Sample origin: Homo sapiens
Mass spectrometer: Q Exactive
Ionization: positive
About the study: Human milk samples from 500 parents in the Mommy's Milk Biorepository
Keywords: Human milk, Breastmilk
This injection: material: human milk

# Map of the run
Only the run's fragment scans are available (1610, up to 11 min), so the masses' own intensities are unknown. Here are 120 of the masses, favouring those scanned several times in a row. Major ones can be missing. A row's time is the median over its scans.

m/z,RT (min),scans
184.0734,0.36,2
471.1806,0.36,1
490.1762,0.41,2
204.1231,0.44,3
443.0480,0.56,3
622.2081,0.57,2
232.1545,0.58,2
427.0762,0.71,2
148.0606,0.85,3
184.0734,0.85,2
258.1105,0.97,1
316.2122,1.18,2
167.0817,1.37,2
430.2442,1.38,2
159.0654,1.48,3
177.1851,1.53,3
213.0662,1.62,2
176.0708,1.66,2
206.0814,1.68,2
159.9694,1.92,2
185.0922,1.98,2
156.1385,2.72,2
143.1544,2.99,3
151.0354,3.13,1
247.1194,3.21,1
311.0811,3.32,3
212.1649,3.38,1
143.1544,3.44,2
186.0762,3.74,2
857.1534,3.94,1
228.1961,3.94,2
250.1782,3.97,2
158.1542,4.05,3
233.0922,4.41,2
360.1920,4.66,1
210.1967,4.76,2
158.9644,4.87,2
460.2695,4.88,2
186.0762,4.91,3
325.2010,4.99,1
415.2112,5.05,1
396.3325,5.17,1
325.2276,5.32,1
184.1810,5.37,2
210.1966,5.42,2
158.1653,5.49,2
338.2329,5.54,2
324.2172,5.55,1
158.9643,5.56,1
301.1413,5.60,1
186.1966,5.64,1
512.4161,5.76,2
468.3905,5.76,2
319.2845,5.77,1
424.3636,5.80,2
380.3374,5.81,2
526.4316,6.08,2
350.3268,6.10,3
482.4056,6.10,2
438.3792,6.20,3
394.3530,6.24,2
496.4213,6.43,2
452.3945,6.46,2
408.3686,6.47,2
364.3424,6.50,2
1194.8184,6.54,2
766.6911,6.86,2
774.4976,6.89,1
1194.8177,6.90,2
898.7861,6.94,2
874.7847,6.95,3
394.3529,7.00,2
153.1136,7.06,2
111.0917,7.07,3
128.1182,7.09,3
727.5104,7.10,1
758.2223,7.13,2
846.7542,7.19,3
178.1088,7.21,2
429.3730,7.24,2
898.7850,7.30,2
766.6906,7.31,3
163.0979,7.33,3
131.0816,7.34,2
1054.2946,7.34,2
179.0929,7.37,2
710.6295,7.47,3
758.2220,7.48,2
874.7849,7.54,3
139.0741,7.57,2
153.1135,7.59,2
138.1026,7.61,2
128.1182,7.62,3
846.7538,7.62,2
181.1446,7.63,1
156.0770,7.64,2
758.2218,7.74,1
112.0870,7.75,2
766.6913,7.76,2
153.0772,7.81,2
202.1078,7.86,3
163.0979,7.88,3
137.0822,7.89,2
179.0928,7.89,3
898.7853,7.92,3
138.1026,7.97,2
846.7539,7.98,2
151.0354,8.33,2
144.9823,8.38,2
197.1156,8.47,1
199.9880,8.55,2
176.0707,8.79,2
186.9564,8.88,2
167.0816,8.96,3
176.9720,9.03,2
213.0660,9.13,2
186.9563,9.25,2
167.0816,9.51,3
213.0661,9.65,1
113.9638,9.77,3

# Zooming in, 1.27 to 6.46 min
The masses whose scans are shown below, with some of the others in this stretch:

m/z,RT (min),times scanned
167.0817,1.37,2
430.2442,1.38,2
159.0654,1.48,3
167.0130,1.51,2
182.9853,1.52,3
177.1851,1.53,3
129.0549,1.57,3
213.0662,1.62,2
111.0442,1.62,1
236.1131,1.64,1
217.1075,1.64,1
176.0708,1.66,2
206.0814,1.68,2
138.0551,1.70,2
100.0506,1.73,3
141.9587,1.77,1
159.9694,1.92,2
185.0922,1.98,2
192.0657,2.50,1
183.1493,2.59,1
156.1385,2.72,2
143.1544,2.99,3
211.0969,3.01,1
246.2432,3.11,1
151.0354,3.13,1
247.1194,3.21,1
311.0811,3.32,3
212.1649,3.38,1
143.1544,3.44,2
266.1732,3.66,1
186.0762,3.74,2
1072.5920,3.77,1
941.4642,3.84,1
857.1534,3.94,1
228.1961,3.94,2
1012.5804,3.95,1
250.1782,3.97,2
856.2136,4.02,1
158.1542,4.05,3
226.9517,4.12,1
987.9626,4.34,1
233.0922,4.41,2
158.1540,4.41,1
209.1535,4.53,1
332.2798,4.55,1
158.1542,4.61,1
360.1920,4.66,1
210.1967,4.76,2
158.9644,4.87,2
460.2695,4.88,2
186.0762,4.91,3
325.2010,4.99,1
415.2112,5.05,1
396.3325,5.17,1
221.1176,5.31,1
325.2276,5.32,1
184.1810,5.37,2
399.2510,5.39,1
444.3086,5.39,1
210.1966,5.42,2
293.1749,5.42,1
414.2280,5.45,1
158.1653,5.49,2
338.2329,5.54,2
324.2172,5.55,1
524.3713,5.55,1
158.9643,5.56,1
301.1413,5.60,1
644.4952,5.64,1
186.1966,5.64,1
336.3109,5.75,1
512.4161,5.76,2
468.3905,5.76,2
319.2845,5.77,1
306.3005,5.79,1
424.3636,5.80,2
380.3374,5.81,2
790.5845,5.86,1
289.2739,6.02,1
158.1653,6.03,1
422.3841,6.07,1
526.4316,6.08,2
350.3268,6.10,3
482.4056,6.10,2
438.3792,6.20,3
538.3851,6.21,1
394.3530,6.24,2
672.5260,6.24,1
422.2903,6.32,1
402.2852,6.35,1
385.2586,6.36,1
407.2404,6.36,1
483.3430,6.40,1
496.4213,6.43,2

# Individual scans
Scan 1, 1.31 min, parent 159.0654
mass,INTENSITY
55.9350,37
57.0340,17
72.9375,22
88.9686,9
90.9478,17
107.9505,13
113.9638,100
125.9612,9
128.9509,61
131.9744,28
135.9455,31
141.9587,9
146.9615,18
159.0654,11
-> Ion formula C7H11O4+; adduct and structure open. May be an in-source fragment. Some main peaks are unassigned, so the spectrum may be mixed.

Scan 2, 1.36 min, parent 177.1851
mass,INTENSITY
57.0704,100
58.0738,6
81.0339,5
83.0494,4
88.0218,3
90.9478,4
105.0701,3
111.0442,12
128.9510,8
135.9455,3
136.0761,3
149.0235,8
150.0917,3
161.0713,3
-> Best ion formula, uncertain: C10H25O2+. Estimated probability 0.71.
Fragment ions:
m/z 57.0704 C4H9+

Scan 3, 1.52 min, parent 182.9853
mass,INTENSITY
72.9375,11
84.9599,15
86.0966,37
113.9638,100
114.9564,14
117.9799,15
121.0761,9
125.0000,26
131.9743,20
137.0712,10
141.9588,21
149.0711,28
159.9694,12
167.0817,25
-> Likely iron adduct ion: FeC5H7N2O2+. A better scan would help confirm this. Estimated probability 0.71.

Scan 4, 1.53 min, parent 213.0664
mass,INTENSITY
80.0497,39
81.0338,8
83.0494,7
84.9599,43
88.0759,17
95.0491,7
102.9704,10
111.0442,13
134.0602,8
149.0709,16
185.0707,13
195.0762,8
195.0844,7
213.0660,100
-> Best ion formula, uncertain: C12H9N2O2+. A better scan would help confirm this.

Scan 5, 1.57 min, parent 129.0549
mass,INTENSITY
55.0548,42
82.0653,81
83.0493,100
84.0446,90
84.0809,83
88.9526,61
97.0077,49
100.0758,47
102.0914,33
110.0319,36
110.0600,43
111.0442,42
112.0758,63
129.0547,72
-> Neutral losses: H2O to 111.0442, CH2O2 to 83.0493, C2H2O3 to 55.0548. Small ions: 111.0442 C6H7O2+, 84.0446 C4H6NO+, 83.0493 C5H7O+. Commonly read as 84.0446 (glutamate or glutamine fragment), though other structures fit. No confident formula. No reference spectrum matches.

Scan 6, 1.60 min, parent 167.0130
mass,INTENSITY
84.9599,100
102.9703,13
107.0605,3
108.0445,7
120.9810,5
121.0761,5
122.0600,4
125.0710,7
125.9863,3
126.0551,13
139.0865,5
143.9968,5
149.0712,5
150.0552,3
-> Likely calcium adduct ion: CaC5H7N2O2+. Estimated probability 0.65.

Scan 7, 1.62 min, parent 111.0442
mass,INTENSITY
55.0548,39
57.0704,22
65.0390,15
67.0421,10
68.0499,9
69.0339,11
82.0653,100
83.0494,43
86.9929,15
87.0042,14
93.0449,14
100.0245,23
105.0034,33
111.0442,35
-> Ion formula C6H7O2+; adduct and structure open. May be an in-source fragment.

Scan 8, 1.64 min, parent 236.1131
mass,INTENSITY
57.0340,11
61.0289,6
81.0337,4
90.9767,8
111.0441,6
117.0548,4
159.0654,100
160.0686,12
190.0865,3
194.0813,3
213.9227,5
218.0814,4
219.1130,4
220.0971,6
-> [M+NH4]+ of C9H14O6, probably triacetin, CC(=O)OCC(COC(C)=O)OC(C)=O. Estimated probability 0.83.
Candidates for C9H14O6 [M+NH4]+, with the chance of each:
triacetin, CC(=O)OCC(COC(C)=O)OC(C)=O 0.83
other 0.17
Fragment ions:
m/z 57.0340 C3H5O+
m/z 61.0289 C2H5O2+
m/z 81.0337 C5H5O+
m/z 111.0441 C6H7O2+
m/z 159.0654 C7H11O4+ loss of C2H7NO2

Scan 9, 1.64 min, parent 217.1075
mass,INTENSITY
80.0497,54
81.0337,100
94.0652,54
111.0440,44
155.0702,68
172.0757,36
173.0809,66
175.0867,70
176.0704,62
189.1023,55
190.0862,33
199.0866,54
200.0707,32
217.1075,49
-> Small ions: 173.0809 C8H13O4+, 155.0702 C8H11O3+, 111.0440 C6H7O2+, 94.0652 C6H8N+, 81.0337 C5H5O+, 80.0497 C5H6N+. No confident formula. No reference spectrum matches.

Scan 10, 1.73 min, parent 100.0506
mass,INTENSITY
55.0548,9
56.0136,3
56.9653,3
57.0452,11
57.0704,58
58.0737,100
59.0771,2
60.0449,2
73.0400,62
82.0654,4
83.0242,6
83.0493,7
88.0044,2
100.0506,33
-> Likely formula C3H5N3O ([M+H]+, ion C3H6N3O+). Some main peaks are unassigned, so the spectrum may be mixed.

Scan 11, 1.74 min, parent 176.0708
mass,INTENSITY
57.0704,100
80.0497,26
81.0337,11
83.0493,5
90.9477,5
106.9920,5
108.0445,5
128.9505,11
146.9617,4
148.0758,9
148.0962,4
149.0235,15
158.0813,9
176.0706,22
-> Ion formula C10H10NO2+; adduct and structure open. A better scan would help confirm this.

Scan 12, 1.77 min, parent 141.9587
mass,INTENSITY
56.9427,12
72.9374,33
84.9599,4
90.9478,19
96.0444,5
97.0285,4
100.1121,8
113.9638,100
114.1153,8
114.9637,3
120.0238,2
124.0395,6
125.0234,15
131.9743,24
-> Reads as inorganic or metal-containing ion. Estimated probability 0.80.

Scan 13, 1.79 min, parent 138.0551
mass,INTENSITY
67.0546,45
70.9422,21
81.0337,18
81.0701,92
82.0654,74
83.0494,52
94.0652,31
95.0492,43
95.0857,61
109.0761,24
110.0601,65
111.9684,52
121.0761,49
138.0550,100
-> Ion formula C7H8NO2+; adduct and structure open.

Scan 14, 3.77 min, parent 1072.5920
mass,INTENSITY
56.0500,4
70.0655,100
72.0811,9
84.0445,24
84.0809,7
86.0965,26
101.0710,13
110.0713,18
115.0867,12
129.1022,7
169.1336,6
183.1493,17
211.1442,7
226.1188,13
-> Small ions: 169.1336 C9H17N2O+, 129.1022 C6H13N2O+, 115.0867 C5H11N2O+, 110.0713 C5H8N3+, 101.0710 C4H9N2O+, 86.0965 C5H12N+, 84.0809 C5H10N+, 84.0445 C4H6NO+, 72.0811 C4H10N+, 70.0655 C4H8N+. Commonly read as 110.0713 (histidine immonium), 86.0965 (leucine or isoleucine immonium), 84.0445 (glutamate or glutamine fragment), though other structures fit. No confident formula. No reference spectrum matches.

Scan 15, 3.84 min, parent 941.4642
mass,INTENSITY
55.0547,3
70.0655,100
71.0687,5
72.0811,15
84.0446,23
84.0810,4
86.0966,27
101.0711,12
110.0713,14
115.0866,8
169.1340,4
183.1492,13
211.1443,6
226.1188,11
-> Small ions: 115.0866 C5H11N2O+, 110.0713 C5H8N3+, 101.0711 C4H9N2O+, 86.0966 C5H12N+, 84.0446 C4H6NO+, 72.0811 C4H10N+, 70.0655 C4H8N+. Commonly read as 86.0966 (leucine or isoleucine immonium), 84.0446 (glutamate or glutamine fragment), 70.0655 (proline immonium), though other structures fit. No confident formula. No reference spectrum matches.

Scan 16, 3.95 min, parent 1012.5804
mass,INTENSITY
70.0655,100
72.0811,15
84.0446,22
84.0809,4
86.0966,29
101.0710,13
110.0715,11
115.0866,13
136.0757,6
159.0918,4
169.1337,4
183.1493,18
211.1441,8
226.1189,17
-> Small ions: 136.0757 C8H10NO+, 115.0866 C5H11N2O+, 110.0715 C5H8N3+, 101.0710 C4H9N2O+, 86.0966 C5H12N+, 84.0446 C4H6NO+, 72.0811 C4H10N+, 70.0655 C4H8N+. Commonly read as 86.0966 (leucine or isoleucine immonium), 84.0446 (glutamate or glutamine fragment), 70.0655 (proline immonium), though other structures fit. No confident formula. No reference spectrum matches.

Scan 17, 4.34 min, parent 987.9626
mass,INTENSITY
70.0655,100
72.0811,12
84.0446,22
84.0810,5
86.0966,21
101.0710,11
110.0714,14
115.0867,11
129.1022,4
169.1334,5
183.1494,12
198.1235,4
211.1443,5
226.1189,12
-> Small ions: 115.0867 C5H11N2O+, 110.0714 C5H8N3+, 101.0710 C4H9N2O+, 86.0966 C5H12N+, 84.0446 C4H6NO+, 72.0811 C4H10N+, 70.0655 C4H8N+. Commonly read as 86.0966 (leucine or isoleucine immonium), 84.0446 (glutamate or glutamine fragment), 70.0655 (proline immonium), though other structures fit. No confident formula. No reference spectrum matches.

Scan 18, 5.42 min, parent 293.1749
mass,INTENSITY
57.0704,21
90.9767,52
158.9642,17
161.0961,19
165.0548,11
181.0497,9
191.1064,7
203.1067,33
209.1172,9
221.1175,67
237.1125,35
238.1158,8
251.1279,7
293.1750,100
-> Likely formula C17H24O4 ([M+H]+, ion C17H25O4+). Estimated probability 0.91.
Fragment ions:
m/z 57.0704 C4H9+
m/z 161.0961 C11H13O+
m/z 165.0548 C9H9O3+
m/z 181.0497 C9H9O4+
m/z 191.1064 C12H15O2+
m/z 203.1067 C13H15O2+ loss of C4H10O2
m/z 209.1172 C12H17O3+ loss of C5H8O
m/z 221.1175 C13H17O3+ loss of C4H8O
m/z 237.1125 C13H17O4+ loss of C4H8
m/z 251.1279 C14H19O4+ loss of C3H6
m/z 293.1750 precursor

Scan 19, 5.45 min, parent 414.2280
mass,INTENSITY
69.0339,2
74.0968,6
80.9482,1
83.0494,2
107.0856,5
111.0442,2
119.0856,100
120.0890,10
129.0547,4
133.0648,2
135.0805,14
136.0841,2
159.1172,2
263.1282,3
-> Likely formula C24H28O5 ([M+NH4]+, ion C24H32NO5+). Estimated probability 0.93.
Fragment ions:
m/z 107.0856 C8H11+
m/z 119.0856 C9H11+
m/z 129.0547 C6H9O3+
m/z 135.0805 C9H11O+

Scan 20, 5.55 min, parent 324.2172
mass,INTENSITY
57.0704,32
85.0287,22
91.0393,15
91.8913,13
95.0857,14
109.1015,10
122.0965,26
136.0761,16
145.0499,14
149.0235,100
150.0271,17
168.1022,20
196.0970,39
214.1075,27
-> Ion formula C18H30NO4+; adduct and structure open. Estimated probability 1.00.
Candidates, with the chance of each:
Dipentyl phthalate, CCCCCOC(=O)c1ccccc1C(=O)OCCCCC as [M+NH4]+ 0.14
CCCCC1OCC(C#N)(C(=O)OC2CCC(CC)CC2)CO1 as [M+H]+ 0.04
other 0.82
Fragment ions:
m/z 57.0704 C4H9+
m/z 85.0287 C4H5O2+
m/z 91.0393 C3H7O3+
m/z 95.0857 C7H11+
m/z 109.1015 C8H13+
m/z 122.0965 C8H12N+
m/z 136.0761 C8H10NO+
m/z 145.0499 C6H9O4+
m/z 149.0235 C8H5O3+
m/z 168.1022 C9H14NO2+
m/z 196.0970 C10H14NO3+
m/z 214.1075 C10H16NO4+

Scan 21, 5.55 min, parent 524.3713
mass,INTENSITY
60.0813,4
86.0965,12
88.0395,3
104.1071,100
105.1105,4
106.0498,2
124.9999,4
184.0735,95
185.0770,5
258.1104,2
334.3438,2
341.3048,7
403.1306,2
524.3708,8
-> Fragments are those of a lysophosphatidylcholine. Mass fits LPC 18:0, C26H54NO7P, as [M+H]+.
Fragment ions:
m/z 60.0813 C3H10N+
m/z 86.0965 C5H12N+
m/z 104.1071 C5H14NO+
m/z 184.0735 C5H15NO4P+
m/z 341.3048 C21H41O3+
m/z 524.3708 precursor

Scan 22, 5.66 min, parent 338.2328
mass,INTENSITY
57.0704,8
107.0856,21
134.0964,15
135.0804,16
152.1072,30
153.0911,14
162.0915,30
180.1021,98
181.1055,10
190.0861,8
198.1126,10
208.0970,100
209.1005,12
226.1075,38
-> Likely formula C19H31NO4 ([M+H]+, ion C19H32NO4+). Estimated probability 0.90.
Fragment ions:
m/z 57.0704 C4H9+
m/z 107.0856 C8H11+
m/z 134.0964 C9H12N+
m/z 135.0804 C9H11O+
m/z 152.1072 C9H14NO+
m/z 153.0911 C9H13O2+
m/z 162.0915 C10H12NO+
m/z 180.1021 C10H14NO2+
m/z 198.1126 C10H16NO3+
m/z 208.0970 C11H14NO3+
m/z 226.1075 C11H16NO4+

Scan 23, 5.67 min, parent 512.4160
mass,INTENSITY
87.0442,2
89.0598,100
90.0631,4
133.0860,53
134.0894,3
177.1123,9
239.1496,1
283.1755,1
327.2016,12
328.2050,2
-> Likely formula C26H54O8 ([M+NH4]+, ion C26H58NO8+). Estimated probability 0.96. Class: Organooxygen compounds.
Fragment ions:
m/z 89.0598 C4H9O2+
m/z 133.0860 C6H13O3+
m/z 177.1123 C8H17O4+
m/z 327.2016 C14H31O8+

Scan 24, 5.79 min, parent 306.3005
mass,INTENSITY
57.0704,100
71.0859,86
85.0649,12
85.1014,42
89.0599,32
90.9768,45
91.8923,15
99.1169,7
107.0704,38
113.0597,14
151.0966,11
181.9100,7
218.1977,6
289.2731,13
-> Likely formula C17H36O3 ([M+NH4]+, ion C17H40NO3+). Estimated probability 0.93.
Candidates for C17H36O3 [M+NH4]+, with the chance of each:
2-(2-tridecoxyethoxy)ethanol, CCCCCCCCCCCCCOCCOCCO 0.16
other 0.84
Fragment ions:
m/z 57.0704 C4H9+
m/z 71.0859 C5H11+
m/z 85.0649 C5H9O+
m/z 85.1014 C6H13+
m/z 99.1169 C7H15+
m/z 107.0704 C4H11O3+
m/z 289.2731 C17H37O3+ loss of NH3

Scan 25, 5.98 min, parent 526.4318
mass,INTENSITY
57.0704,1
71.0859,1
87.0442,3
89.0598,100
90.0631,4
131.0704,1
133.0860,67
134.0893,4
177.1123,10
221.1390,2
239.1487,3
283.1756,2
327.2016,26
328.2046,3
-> Likely formula C27H56O8 ([M+NH4]+, ion C27H60NO8+). Estimated probability 0.99. Class: Organooxygen compounds.
Candidates for C27H56O8 [M+NH4]+, with the chance of each:
CCCCCCCCCCCCCOCCOCCOCCOCCOCCOCCOCCO 0.19
CCCCCCCCCCCC(C)OCCOCCOCCOCCOCCOCCOCCO (in silico) 0.10
other 0.71
Fragment ions:
m/z 327.2016 C14H31O8+

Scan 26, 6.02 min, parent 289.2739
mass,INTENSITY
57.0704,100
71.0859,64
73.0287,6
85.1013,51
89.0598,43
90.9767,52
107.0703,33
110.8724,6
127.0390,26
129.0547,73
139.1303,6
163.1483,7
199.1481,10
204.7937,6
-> Likely formula C17H36O3 ([M+H]+, ion C17H37O3+). Estimated probability 0.96.
Candidates for C17H36O3 [M+H]+, with the chance of each:
2-(2-tridecoxyethoxy)ethanol, CCCCCCCCCCCCCOCCOCCO 0.23
2-[2-(11-methyldodecoxy)ethoxy]ethanol, CC(C)CCCCCCCCCCOCCOCCO 0.03
other 0.74
Fragment ions:
m/z 57.0704 C4H9+
m/z 71.0859 C5H11+
m/z 73.0287 C3H5O2+
m/z 85.1013 C6H13+
m/z 107.0703 C4H11O3+

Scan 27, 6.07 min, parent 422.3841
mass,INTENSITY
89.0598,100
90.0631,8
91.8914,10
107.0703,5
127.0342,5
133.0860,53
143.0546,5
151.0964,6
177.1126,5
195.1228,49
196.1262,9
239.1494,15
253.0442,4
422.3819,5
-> Likely formula C23H48O5 ([M+NH4]+, ion C23H52NO5+). Estimated probability 0.90.
Candidates for C23H48O5 [M+NH4]+, with the chance of each:
2-[2-[2-(2-pentadecoxyethoxy)ethoxy]ethoxy]ethanol, CCCCCCCCCCCCCCCOCCOCCOCCOCCO 0.48
other 0.52
Fragment ions:
m/z 107.0703 C4H11O3+
m/z 151.0964 C6H15O4+
m/z 195.1228 C8H19O5+
m/z 422.3819 precursor

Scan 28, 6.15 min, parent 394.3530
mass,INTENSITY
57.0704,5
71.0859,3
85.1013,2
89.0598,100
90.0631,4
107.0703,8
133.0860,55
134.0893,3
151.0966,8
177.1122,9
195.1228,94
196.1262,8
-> Likely formula C21H44O5 ([M+NH4]+, ion C21H48NO5+). Estimated probability 0.98. Class: Organooxygen compounds.
Candidates for C21H44O5 [M+NH4]+, with the chance of each:
2-[2-[2-(2-tridecoxyethoxy)ethoxy]ethoxy]ethanol, CCCCCCCCCCCCCOCCOCCOCCOCCO 0.13
2-[2-[2-(2-tridecan-7-yloxyethoxy)ethoxy]ethoxy]ethanol, CCCCCCC(CCCCCC)OCCOCCOCCOCCO 0.06
CCCCCCCCCCCC(C)OCCOCCOCCOCCO (in silico) 0.04
other 0.77
Fragment ions:
m/z 57.0704 C4H9+
m/z 107.0703 C4H11O3+
m/z 151.0966 C6H15O4+
m/z 195.1228 C8H19O5+

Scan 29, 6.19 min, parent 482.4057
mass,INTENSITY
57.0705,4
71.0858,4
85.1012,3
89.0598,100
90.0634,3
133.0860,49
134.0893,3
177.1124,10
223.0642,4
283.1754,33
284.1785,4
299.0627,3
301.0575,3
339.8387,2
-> Likely formula C25H52O7 ([M+NH4]+, ion C25H56NO7+). Estimated probability 0.90.
Candidates for C25H52O7 [M+NH4]+, with the chance of each:
CCCCCCCCCCCCCOCCOCCOCCOCCOCCOCCO 0.28
CCCCCCCCCCCC(C)OCCOCCOCCOCCOCCOCCO (in silico) 0.06
other 0.66
Fragment ions:
m/z 283.1754 C12H27O7+

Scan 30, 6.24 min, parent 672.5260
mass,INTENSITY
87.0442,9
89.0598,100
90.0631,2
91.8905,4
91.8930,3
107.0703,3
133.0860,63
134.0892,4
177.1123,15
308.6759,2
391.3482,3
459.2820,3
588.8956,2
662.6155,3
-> Likely formula C34H70O11 ([M+NH4]+, ion C34H74NO11+). Estimated probability 0.90. Class: Organooxygen compounds.
Candidates for C34H70O11 [M+NH4]+, with the chance of each:
CCCCCCCCCCCCCCOCCOCCOCCOCCOCCOCCOCCOCCOCCOCCO 0.28
CCCCCCCCCCCCC(C)OCCOCCOCCOCCOCCOCCOCCOCCOCCOCCO (in silico) 0.05
other 0.67
Fragment ions:
m/z 87.0442 C4H7O2+
m/z 89.0598 C4H9O2+
m/z 133.0860 C6H13O3+
m/z 177.1123 C8H17O4+

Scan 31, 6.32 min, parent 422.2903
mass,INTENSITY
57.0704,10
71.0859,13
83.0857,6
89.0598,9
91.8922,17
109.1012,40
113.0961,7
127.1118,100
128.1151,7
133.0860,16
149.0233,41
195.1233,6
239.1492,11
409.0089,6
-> Ion formula C24H40NO5+; adduct and structure open. Estimated probability 0.94.
Candidates for C24H36O5 [M+NH4]+, with the chance of each:
CCCCC(CC)COC(=O)c1ccccc1C(=O)OCC(CC)CCC(C)=O (in silico) 0.11
other 0.89
Fragment ions:
m/z 57.0704 C4H9+
m/z 71.0859 C5H11+
m/z 83.0857 C6H11+
m/z 109.1012 C8H13+
m/z 113.0961 C7H13O+
m/z 127.1118 C8H15O+
m/z 149.0233 C8H5O3+
m/z 195.1233 C8H19O5+

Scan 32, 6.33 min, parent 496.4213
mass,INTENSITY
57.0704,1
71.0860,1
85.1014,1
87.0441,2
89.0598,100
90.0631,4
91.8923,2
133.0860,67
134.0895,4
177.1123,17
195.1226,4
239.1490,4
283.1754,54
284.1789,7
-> Likely formula C26H54O7 ([M+NH4]+, ion C26H58NO7+). Estimated probability 0.92. Class: Organooxygen compounds.
Fragment ions:
m/z 195.1226 C8H19O5+
m/z 239.1490 C10H23O6+
m/z 283.1754 C12H27O7+

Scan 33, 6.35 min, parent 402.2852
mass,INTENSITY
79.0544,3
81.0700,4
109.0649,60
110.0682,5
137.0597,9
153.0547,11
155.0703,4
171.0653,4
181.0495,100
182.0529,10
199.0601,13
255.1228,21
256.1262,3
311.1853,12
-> Likely formula C21H36O6 ([M+NH4]+, ion C21H40NO6+). Estimated probability 0.98.
Candidates for C21H36O6 [M+NH4]+, with the chance of each:
tributyl cyclohexane-1,2,4-tricarboxylate, CCCCOC(=O)C1CCC(C(=O)OCCCC)C(C(=O)OCCCC)C1 0.22
tributyl cyclohexane-1,2,3-tricarboxylate, CCCCOC(=O)C1CCCC(C(=O)OCCCC)C1C(=O)OCCCC 0.13
tributyl cyclohexane-1,3,5-tricarboxylate, CCCCOC(=O)C1CC(C(=O)OCCCC)CC(C(=O)OCCCC)C1 0.11
tris(2-methylpropyl) cyclohexane-1,2,3-tricarboxylate, CC(C)COC(=O)C1CCCC(C(=O)OCC(C)C)C1C(=O)OCC(C)C 0.09
tris(2-methylpropyl) cyclohexane-1,3,5-tricarboxylate, CC(C)COC(=O)C1CC(C(=O)OCC(C)C)CC(C(=O)OCC(C)C)C1 0.07
other 0.38
Fragment ions:
m/z 109.0649 C7H9O+
m/z 137.0597 C8H9O2+
m/z 153.0547 C8H9O3+
m/z 171.0653 C8H11O4+
m/z 181.0495 C9H9O4+
m/z 199.0601 C9H11O5+

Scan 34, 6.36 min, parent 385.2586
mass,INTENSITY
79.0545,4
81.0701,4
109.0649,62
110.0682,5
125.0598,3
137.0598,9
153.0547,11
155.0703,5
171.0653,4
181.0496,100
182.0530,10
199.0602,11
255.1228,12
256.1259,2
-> Elutes with scan 33, and the two masses fit one molecule, C21H36O6, as [M+NH4]+ there and [M+H]+ here. So this ion is probably C21H37O6+.
Candidates for C21H36O6 [M+H]+, with the chance of each:
tributyl cyclohexane-1,2,3-tricarboxylate, CCCCOC(=O)C1CCCC(C(=O)OCCCC)C1C(=O)OCCCC 0.22
tributyl cyclohexane-1,2,4-tricarboxylate, CCCCOC(=O)C1CCC(C(=O)OCCCC)C(C(=O)OCCCC)C1 0.15
tris(2-methylpropyl) cyclohexane-1,2,3-tricarboxylate, CC(C)COC(=O)C1CCCC(C(=O)OCC(C)C)C1C(=O)OCC(C)C 0.09
tributyl cyclohexane-1,3,5-tricarboxylate, CCCCOC(=O)C1CC(C(=O)OCCCC)CC(C(=O)OCCCC)C1 0.06
tris(2-methylpropyl) cyclohexane-1,2,4-tricarboxylate, CC(C)COC(=O)C1CCC(C(=O)OCC(C)C)C(C(=O)OCC(C)C)C1 0.06
other 0.42
Fragment ions:
m/z 81.0701 C6H9+
m/z 109.0649 C7H9O+
m/z 137.0598 C8H9O2+
m/z 153.0547 C8H9O3+
m/z 155.0703 C8H11O3+
m/z 171.0653 C8H11O4+
m/z 181.0496 C9H9O4+
m/z 199.0602 C9H11O5+
m/z 255.1228 C13H19O5+

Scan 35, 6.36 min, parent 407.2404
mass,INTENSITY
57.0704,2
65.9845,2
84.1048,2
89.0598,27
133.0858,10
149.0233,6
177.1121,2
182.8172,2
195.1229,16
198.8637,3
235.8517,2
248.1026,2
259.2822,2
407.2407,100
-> Appears at about the same time as scan 33, and together they fit one molecule, C21H36O6, as [M+NH4]+ there and [M+Na]+ here. The ion is then C21H36NaO6+.
Fragment ions:
m/z 57.0704 C4H9+
m/z 149.0233 C8H5O3+
m/z 195.1229 C8H19O5+
m/z 407.2407 precursor

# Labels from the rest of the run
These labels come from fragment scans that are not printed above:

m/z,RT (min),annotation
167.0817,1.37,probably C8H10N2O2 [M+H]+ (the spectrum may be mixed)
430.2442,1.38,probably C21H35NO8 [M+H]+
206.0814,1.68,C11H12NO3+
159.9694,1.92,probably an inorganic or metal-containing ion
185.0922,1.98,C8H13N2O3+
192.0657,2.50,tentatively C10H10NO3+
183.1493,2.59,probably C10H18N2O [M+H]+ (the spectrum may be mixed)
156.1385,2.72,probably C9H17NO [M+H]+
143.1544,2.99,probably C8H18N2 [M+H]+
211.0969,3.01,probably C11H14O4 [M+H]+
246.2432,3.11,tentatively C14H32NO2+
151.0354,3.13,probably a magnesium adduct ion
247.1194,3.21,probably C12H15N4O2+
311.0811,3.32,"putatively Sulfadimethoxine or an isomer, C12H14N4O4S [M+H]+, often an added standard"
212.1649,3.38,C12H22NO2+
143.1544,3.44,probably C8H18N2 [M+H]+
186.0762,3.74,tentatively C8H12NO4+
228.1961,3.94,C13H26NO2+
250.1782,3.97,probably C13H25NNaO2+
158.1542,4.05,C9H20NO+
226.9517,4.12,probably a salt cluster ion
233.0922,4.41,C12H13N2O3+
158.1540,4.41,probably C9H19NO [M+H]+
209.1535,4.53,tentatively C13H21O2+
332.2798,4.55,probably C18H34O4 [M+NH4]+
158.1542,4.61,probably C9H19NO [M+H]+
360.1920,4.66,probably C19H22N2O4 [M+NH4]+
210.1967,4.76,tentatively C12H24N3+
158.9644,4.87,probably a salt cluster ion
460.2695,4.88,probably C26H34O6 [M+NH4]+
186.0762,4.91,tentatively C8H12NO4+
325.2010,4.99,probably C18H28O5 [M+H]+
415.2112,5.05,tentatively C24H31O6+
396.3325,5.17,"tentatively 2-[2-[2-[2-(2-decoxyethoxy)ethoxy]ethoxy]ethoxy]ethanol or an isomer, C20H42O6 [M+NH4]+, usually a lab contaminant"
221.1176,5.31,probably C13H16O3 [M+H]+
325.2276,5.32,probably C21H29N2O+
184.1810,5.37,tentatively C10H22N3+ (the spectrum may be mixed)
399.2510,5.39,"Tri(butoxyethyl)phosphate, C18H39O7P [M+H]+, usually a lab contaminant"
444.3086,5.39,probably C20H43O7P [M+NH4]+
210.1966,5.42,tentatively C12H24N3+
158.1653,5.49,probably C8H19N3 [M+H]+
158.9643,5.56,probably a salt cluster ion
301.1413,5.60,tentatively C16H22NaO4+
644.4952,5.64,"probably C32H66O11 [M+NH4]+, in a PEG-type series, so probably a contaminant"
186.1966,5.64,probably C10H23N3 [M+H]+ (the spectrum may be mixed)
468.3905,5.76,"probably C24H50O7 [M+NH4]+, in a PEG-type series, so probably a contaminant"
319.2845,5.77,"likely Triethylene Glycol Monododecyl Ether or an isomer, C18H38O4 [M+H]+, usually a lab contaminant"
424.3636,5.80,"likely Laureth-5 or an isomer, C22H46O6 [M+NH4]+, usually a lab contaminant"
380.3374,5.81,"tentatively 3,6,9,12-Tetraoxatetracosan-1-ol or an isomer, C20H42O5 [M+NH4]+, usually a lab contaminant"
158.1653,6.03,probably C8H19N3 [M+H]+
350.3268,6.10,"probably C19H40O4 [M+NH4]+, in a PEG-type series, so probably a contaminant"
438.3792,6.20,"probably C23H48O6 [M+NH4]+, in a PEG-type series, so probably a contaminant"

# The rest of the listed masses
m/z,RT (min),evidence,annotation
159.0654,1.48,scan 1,probably C7H11O4+ (the spectrum may be mixed)
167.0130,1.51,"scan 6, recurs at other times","probably a calcium adduct ion (perhaps background, or a peak's tail)"
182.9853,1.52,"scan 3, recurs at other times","probably an iron adduct ion (perhaps background, or a peak's tail)"
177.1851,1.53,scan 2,tentatively C10H25O2+
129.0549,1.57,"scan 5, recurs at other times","not assigned (perhaps background, or a peak's tail)"
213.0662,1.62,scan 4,tentatively C12H9N2O2+
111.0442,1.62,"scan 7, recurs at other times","probably C6H7O2+ (perhaps background, or a peak's tail)"
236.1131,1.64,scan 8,"likely triacetin, C9H14O6 [M+NH4]+"
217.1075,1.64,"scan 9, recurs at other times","not assigned (perhaps background, or a peak's tail)"
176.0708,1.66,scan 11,probably C10H10NO2+
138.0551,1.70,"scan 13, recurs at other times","probably C7H8NO2+ (perhaps background, or a peak's tail)"
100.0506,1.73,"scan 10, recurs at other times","probably C3H5N3O [M+H]+ (the spectrum may be mixed) (perhaps background, or a peak's tail)"
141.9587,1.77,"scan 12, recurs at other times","probably an inorganic or metal-containing ion (perhaps background, or a peak's tail)"
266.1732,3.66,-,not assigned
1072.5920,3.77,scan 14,not assigned
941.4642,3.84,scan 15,not assigned
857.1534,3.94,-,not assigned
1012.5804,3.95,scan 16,not assigned
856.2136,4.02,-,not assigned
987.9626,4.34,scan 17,not assigned
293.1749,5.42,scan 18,probably C17H24O4 [M+H]+
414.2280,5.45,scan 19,probably C24H28O5 [M+NH4]+
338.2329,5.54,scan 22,probably C19H31NO4 [M+H]+
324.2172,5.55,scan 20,C18H30NO4+
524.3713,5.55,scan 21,"LPC 18:0, C26H54NO7P [M+H]+"
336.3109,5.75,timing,"probably [M+NH4]+ of the molecule that gives 319.2845 (likely Triethylene Glycol Monododecyl Ether or an isomer), usually a lab contaminant"
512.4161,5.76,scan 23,"probably C26H54O8 [M+NH4]+, in a PEG-type series, so probably a contaminant"
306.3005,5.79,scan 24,"probably C17H36O3 [M+NH4]+, in a PEG-type series, so probably a contaminant"
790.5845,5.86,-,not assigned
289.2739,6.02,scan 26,probably C17H36O3 [M+H]+
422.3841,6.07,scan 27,probably C23H48O5 [M+NH4]+
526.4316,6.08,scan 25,"probably C27H56O8 [M+NH4]+, in a PEG-type series, so probably a contaminant"
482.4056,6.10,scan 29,"probably C25H52O7 [M+NH4]+, in a PEG-type series, so probably a contaminant"
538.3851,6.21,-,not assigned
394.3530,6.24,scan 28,"probably C21H44O5 [M+NH4]+, in a PEG-type series, so probably a contaminant"
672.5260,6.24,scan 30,"probably C34H70O11 [M+NH4]+, in a PEG-type series, so probably a contaminant"
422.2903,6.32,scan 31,C24H40NO5+
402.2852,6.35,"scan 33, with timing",probably [M+NH4]+ of the molecule that gives 385.2586 (C21H36O6)
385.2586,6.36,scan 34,probably C21H36O6 [M+H]+
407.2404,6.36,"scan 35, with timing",probably [M+Na]+ of the molecule that gives 385.2586 (C21H36O6)
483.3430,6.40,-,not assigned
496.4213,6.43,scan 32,"probably C26H54O7 [M+NH4]+, in a PEG-type series, so probably a contaminant"

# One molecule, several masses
- At 5.77 min, 2 masses probably come from one molecule, likely Triethylene Glycol Monododecyl Ether or an isomer (C18H38O4), usually a lab contaminant: 319.2845 [M+H]+ and 336.3109 [M+NH4]+.
- At 6.36 min, 3 masses probably come from one molecule, C21H36O6: 385.2586 [M+H]+, 407.2404 [M+Na]+ and 402.2852 [M+NH4]+.